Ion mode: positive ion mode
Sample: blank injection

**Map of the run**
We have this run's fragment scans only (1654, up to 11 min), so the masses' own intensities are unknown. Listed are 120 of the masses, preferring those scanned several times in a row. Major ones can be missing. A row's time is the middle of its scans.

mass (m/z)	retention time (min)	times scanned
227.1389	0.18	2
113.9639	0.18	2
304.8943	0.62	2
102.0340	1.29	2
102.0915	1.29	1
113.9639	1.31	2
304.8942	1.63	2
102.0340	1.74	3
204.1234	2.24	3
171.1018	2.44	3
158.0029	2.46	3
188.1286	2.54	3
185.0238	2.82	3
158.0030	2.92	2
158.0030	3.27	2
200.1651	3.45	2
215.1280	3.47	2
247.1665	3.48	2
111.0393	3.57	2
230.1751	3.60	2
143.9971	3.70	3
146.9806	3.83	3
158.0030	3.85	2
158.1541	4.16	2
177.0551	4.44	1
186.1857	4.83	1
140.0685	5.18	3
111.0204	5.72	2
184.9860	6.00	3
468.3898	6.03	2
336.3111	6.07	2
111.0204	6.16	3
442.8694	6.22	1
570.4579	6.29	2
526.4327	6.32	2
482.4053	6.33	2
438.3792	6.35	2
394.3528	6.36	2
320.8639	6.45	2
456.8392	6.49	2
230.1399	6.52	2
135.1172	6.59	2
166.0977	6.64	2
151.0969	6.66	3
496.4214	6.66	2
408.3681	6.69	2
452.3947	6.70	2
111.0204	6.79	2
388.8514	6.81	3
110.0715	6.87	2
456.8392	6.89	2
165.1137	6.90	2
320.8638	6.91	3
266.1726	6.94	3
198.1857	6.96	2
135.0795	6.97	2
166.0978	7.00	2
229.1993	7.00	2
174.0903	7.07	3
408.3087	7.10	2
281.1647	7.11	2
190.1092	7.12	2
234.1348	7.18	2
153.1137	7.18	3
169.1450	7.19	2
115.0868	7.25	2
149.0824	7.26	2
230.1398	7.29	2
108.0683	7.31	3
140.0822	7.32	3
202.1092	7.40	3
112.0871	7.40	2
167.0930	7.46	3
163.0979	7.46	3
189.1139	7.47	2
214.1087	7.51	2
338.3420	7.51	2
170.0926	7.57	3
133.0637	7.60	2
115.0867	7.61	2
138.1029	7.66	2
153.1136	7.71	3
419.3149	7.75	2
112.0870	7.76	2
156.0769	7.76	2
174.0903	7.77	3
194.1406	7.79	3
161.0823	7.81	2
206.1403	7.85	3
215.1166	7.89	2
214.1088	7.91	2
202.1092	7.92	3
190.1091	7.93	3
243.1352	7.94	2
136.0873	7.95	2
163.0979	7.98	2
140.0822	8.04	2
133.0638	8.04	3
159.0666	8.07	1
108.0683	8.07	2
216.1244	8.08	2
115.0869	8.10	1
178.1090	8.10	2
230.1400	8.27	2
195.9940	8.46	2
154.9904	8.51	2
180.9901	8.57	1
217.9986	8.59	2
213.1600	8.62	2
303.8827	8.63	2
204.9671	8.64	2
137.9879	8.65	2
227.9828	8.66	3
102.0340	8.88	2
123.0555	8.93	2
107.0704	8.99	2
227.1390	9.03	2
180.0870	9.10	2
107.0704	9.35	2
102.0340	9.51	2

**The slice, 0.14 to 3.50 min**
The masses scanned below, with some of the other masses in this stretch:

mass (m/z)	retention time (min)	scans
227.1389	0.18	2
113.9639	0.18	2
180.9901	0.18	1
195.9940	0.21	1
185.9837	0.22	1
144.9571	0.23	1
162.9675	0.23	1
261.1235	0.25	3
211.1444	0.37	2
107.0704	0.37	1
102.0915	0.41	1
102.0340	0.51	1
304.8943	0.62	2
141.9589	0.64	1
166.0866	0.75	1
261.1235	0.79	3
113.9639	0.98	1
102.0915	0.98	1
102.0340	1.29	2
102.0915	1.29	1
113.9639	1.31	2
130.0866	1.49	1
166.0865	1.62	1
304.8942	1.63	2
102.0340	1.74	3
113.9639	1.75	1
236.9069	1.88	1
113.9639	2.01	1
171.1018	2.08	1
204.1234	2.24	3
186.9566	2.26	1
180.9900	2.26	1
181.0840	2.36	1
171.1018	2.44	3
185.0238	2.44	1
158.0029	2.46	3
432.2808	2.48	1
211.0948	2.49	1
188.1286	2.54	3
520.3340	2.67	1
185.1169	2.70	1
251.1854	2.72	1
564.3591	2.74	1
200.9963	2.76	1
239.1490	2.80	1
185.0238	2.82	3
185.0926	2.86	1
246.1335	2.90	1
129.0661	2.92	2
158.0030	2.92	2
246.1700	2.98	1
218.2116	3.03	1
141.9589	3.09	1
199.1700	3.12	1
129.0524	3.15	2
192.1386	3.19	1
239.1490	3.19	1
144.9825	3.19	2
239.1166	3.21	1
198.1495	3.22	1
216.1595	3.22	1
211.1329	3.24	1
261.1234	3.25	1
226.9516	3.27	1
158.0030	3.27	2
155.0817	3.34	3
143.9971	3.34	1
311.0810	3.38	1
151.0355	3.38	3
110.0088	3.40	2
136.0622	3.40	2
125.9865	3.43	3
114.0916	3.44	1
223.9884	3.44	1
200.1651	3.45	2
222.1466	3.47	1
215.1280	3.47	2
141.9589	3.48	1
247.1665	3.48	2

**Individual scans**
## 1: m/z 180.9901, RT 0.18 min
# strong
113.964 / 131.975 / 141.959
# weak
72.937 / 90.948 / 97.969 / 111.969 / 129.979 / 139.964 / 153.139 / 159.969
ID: Likely inorganic or metal-containing ion.

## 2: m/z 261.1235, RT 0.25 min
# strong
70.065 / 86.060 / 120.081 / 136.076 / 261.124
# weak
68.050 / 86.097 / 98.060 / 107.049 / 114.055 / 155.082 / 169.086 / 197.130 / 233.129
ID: The ion is C14H17N2O3+.
Fragment ions:
- 68.050 C4H6N+
- 70.065 C4H8N+
- 86.060 C4H8NO+
- 86.097 C5H12N+
- 98.060 C5H8NO+
- 107.049 C7H7O+
- 114.055 C5H8NO2+
- 120.081 C8H10N+
- 136.076 C8H10NO+
- 155.082 C7H11N2O2+
- 169.086 C9H13O3+
- 233.129 C13H17N2O2+
- 261.124 C14H17N2O3+ precursor

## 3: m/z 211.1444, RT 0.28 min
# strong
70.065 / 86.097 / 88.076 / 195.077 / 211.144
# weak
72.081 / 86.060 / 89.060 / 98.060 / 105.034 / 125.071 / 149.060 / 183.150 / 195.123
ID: Tentative composition C11H19N2O2+. Class: Carboxylic acids and derivatives.
Fragment ions:
- 70.065 C4H8N+
- 72.081 C4H10N+
- 86.060 C4H8NO+
- 86.097 C5H12N+
- 88.076 C4H10NO+
- 98.060 C5H8NO+
- 105.034 C7H5O+
- 125.071 C6H9N2O+
- 183.150 C10H19N2O+
- 211.144 C11H19N2O2+ precursor

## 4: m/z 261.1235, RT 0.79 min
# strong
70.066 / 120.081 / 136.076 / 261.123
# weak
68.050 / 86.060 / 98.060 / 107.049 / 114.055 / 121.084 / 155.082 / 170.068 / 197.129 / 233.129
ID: The ion is C14H17N2O3+. Class: Carboxylic acids and derivatives.
Fragment ions:
- 68.050 C4H6N+
- 70.066 C4H8N+
- 86.060 C4H8NO+
- 98.060 C5H8NO+
- 107.049 C7H7O+
- 114.055 C5H8NO2+
- 120.081 C8H10N+
- 136.076 C8H10NO+
- 155.082 C7H11N2O2+
- 233.129 C13H17N2O2+
- 261.123 C14H17N2O3+ precursor

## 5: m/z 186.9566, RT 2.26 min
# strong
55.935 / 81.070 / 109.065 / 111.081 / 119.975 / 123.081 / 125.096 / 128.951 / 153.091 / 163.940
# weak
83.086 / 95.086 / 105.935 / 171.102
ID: Likely iron adduct ion: FeC4H5NO4+. This scan alone may not settle the call.

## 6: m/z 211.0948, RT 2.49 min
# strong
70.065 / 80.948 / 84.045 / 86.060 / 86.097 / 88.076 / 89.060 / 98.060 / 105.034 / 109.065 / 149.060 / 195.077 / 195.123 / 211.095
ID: By mass alone: 109.065 C7H9O+, 89.060 C4H9O2+, 88.076 C4H10NO+, 86.060 C4H8NO+, 70.065 C4H8N+. No formula scored well. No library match.

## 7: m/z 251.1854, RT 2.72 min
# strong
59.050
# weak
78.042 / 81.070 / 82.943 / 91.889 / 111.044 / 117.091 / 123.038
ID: Likely formula C12H26O5 ([M+H]+, ion C12H27O5+). Class: Organooxygen compounds.
Fragment ions:
- 59.050 C3H7O+
- 81.070 C6H9+
- 111.044 C6H7O2+
- 117.091 C6H13O2+
Candidates for C12H26O5 [M+H]+, with the chance of each:
- 0.53 Tetrapropylene glycol, CC(O)COC(C)COC(C)COC(C)CO
- 0.06 CC(O)COC(C)COCC(C)OCC(C)O
- 0.05 1-[2-[2-(2-hydroxypropoxy)propoxy]propoxy]propan-2-ol, CC(O)COCC(C)OCC(C)OCC(C)O
- 0.05 CC(O)COCC(C)OC(C)COCC(C)O
- 0.05 3-[3-[3-(3-hydroxypropoxy)propoxy]propoxy]propan-1-ol, OCCCOCCCOCCCOCCCO
- 0.26 not listed

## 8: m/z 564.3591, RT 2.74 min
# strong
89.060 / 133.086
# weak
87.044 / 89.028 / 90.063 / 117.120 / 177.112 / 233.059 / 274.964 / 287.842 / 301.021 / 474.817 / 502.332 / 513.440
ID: The ion is C24H54NO13+. Another ion of the same compound would help confirm this.
Fragment ions:
- 87.044 C4H7O2+
- 89.060 C4H9O2+
- 133.086 C6H13O3+
- 177.112 C8H17O4+

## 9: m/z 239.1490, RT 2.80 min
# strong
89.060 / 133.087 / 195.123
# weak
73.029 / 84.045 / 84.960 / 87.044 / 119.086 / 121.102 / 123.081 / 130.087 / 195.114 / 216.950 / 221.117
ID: Tentatively pentaethylene glycol, OCCOCCOCCOCCOCCO (C10H22O6, [M+H]+).
Fragment ions:
- 73.029 C3H5O2+
- 87.044 C4H7O2+
- 89.060 C4H9O2+
- 119.086 C9H11+
- 121.102 C9H13+
- 123.081 C8H11O+
- 133.087 C6H13O3+
- 195.123 C8H19O5+
Candidates for C10H22O6 [M+H]+, with the chance of each:
- 0.56 pentaethylene glycol, OCCOCCOCCOCCOCCO
- 0.44 not listed

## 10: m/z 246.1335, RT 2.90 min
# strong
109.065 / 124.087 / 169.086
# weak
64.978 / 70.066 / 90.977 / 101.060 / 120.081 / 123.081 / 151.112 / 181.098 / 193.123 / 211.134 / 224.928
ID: Likely formula C11H16O5 ([M+NH4]+, ion C11H20NO5+).

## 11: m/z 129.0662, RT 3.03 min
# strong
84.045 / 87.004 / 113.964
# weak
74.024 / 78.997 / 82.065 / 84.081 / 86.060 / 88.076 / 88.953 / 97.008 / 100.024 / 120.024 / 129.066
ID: The ion is C5H9N2O2+.

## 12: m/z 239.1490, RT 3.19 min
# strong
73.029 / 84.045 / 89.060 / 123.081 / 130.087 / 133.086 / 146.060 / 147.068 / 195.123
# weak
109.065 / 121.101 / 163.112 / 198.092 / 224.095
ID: [M+H]+ of C10H22O6; a weak lead is pentaethylene glycol, OCCOCCOCCOCCOCCO or something close to it.

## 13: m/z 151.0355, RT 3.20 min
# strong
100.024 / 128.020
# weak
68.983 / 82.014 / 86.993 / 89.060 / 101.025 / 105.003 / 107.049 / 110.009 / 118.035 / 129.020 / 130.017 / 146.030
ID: Likely magnesium adduct ion: MgC5H7N2O2+.

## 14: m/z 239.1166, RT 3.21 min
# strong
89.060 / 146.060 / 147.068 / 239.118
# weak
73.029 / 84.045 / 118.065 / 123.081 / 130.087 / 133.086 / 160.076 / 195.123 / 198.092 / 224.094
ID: Likely calcium adduct ion: CaC9H19N4O+.

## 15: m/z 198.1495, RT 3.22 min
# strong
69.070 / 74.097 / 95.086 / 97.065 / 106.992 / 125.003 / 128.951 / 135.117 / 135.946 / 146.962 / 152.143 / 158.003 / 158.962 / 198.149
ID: Tentative composition C11H20NO2+. This scan alone may not settle the call.
Fragment ions:
- 69.070 C5H9+
- 74.097 C4H12N+
- 95.086 C7H11+
- 97.065 C6H9O+
- 135.117 C10H15+
- 152.143 C10H18N+
- 198.149 C11H20NO2+ precursor

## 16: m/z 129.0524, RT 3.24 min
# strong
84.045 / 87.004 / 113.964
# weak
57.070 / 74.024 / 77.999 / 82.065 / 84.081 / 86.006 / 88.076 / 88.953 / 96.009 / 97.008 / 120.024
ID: By mass alone: 84.045 C4H6NO+, 74.024 C2H4NO2+, 57.070 C4H9+. No formula scored well. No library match.

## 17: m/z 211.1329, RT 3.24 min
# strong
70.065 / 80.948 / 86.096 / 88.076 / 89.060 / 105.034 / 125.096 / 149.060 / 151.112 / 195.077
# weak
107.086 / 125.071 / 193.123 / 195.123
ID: Neutral losses: H2O to 193.123, C2H4O2 to 151.112. By mass alone: 151.112 C10H15O+, 125.096 C8H13O+, 107.086 C8H11+, 89.060 C4H9O2+, 88.076 C4H10NO+, 86.096 C5H12N+. No formula scored well. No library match.

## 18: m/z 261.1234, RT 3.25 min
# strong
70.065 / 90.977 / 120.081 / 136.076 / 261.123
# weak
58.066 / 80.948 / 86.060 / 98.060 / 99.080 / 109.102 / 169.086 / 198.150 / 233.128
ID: The ion is C14H17N2O3+. Class: Carboxylic acids and derivatives.
Fragment ions:
- 58.066 C3H8N+
- 70.065 C4H8N+
- 86.060 C4H8NO+
- 98.060 C5H8NO+
- 99.080 C6H11O+
- 109.102 C8H13+
- 120.081 C8H10N+
- 136.076 C8H10NO+
- 169.086 C9H13O3+
- 233.128 C13H17N2O2+
- 261.123 C14H17N2O3+ precursor

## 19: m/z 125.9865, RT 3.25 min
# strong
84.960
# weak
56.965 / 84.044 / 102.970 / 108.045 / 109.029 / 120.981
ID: Likely calcium adduct ion: CaC3H4NO2+.

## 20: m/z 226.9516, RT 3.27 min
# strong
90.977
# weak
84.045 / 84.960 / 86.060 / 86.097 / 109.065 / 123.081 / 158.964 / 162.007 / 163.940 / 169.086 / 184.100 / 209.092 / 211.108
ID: Likely salt cluster ion.

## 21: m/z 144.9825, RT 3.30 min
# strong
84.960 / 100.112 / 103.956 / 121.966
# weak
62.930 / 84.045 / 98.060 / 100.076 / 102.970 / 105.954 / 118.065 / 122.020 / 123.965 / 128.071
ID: Likely inorganic or metal-containing ion. This scan alone may not settle the call.

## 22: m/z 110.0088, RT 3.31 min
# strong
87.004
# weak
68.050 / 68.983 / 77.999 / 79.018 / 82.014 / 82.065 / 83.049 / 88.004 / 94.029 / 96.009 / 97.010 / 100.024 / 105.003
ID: Likely magnesium adduct ion: MgC3H4NO2+.

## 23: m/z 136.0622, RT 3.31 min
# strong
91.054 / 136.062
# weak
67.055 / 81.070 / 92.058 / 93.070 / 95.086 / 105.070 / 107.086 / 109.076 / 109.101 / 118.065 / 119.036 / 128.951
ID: Tentative composition C5H6N5+.

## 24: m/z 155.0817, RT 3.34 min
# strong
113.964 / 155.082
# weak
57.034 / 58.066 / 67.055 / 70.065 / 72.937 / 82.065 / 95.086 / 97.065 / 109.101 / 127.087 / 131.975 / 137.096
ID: The ion is C7H11N2O2+.

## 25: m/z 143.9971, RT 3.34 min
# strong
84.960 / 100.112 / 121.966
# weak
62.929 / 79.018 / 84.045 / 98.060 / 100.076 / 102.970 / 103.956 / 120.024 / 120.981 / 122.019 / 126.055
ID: No formula scored well. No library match.

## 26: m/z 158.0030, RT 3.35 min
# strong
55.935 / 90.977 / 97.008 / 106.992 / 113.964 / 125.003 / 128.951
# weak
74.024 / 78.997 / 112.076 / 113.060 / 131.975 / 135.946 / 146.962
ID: No formula scored well. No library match.

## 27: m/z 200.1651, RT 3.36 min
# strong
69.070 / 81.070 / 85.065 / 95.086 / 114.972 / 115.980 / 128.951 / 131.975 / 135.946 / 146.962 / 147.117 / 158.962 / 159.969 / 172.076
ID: Tentative composition C11H22NO2+. This scan alone may not settle the call.

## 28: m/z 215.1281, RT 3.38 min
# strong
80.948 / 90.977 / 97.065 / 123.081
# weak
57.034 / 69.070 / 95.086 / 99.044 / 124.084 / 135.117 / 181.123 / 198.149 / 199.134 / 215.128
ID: Likely formula C11H18O4 ([M+H]+, ion C11H19O4+).
Fragment ions:
- 57.034 C3H5O+
- 69.070 C5H9+
- 95.086 C7H11+
- 97.065 C6H9O+
- 99.044 C5H7O2+
- 123.081 C8H11O+
- 135.117 C10H15+
- 215.128 C11H19O4+ precursor
Candidates for C11H18O4 [M+H]+, with the chance of each:
- 0.13 COC1OC2(C)CC3CCCCC31OO2
- 0.87 not listed

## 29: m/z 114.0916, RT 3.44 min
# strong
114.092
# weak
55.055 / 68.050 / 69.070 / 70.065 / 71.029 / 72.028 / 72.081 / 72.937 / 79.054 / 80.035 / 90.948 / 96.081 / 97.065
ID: The ion is C6H12NO+.
Fragment ions:
- 55.055 C4H7+
- 68.050 C4H6N+
- 69.070 C5H9+
- 70.065 C4H8N+
- 72.081 C4H10N+
- 79.054 C6H7+
- 96.081 C6H10N+
- 97.065 C6H9O+
- 114.092 C6H12NO+ precursor
Candidates, with the chance of each:
- 0.24 Caprolactam, OC1=NCCCCC1 as [M+H]+
- 0.10 Aminocaproic acid, NCCCCCC(=O)O as [M+H-H2O]+
- 0.66 not listed

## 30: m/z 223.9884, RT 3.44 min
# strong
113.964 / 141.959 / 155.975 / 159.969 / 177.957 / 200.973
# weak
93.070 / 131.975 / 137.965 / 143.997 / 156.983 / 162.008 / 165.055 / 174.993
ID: Likely inorganic or metal-containing ion.

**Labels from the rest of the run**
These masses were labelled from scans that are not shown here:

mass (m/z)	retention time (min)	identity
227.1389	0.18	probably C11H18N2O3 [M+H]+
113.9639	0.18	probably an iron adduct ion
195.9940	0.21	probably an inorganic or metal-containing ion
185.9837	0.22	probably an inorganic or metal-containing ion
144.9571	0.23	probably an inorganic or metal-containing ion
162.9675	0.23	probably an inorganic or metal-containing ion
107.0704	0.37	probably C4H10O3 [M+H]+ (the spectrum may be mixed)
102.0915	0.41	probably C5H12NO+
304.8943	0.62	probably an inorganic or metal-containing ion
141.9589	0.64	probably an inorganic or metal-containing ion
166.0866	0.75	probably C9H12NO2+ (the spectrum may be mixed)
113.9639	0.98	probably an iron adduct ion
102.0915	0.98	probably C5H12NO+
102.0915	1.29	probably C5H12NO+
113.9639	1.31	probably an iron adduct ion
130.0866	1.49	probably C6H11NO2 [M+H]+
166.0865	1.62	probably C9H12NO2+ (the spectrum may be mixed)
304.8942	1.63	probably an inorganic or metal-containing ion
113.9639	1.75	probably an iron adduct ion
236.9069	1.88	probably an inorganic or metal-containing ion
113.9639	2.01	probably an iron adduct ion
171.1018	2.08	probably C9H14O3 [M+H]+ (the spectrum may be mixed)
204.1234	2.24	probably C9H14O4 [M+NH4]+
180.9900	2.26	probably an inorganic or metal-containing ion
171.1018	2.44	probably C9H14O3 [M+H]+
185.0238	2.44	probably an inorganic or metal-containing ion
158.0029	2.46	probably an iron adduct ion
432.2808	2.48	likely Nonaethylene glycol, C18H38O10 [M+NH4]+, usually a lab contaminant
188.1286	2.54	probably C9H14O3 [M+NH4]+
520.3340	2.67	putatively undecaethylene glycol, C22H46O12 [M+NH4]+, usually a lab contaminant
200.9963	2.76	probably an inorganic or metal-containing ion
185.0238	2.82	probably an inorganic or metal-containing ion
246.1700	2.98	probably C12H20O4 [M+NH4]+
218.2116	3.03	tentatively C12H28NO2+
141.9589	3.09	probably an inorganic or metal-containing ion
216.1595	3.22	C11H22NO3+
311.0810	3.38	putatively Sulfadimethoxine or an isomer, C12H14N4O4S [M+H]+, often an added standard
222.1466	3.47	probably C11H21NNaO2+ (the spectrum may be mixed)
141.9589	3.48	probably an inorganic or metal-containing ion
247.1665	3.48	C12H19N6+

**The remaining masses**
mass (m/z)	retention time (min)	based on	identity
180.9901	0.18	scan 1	probably an inorganic or metal-containing ion
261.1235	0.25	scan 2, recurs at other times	C14H17N2O3+ (perhaps background, or a peak's tail)
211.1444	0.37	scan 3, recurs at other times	tentatively C11H19N2O2+ (perhaps background, or a peak's tail)
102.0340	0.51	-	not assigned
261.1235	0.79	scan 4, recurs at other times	C14H17N2O3+ (perhaps background, or a peak's tail)
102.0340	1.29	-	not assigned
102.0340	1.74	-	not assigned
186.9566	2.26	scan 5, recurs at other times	probably an iron adduct ion (perhaps background, or a peak's tail)
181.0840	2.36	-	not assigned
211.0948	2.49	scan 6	not assigned
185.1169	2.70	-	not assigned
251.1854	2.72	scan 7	probably C12H26O5 [M+H]+
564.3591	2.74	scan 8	probably C24H54NO13+
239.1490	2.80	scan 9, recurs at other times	tentatively pentaethylene glycol, C10H22O6 [M+H]+, usually a lab contaminant (perhaps background, or a peak's tail)
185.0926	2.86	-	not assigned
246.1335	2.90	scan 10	probably C11H16O5 [M+NH4]+
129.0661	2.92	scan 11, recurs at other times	probably C5H9N2O2+ (perhaps background, or a peak's tail)
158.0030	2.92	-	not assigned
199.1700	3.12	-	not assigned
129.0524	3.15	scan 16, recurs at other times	not assigned (perhaps background, or a peak's tail)
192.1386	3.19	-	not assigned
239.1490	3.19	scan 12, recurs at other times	tentatively pentaethylene glycol or an isomer, C10H22O6 [M+H]+, usually a lab contaminant (perhaps background, or a peak's tail)
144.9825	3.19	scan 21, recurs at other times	probably an inorganic or metal-containing ion (perhaps background, or a peak's tail)
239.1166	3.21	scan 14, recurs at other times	probably a calcium adduct ion (perhaps background, or a peak's tail)
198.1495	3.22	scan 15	tentatively C11H20NO2+
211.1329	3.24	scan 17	not assigned
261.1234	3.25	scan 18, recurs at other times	C14H17N2O3+ (perhaps background, or a peak's tail)
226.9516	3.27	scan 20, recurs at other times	probably a salt cluster ion (perhaps background, or a peak's tail)
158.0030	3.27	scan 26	not assigned
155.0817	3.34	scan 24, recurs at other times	probably C7H11N2O2+ (perhaps background, or a peak's tail)
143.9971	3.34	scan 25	not assigned
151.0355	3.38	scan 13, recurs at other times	probably a magnesium adduct ion (perhaps background, or a peak's tail)
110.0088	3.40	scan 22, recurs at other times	probably a magnesium adduct ion (perhaps background, or a peak's tail)
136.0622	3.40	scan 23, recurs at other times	tentatively C5H6N5+ (perhaps background, or a peak's tail)
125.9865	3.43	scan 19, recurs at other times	probably a calcium adduct ion (perhaps background, or a peak's tail)
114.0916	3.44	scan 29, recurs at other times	C6H12NO+ (perhaps background, or a peak's tail)
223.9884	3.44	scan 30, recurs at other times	probably an inorganic or metal-containing ion (perhaps background, or a peak's tail)
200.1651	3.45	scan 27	tentatively C11H22NO2+
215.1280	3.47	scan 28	probably C11H18O4 [M+H]+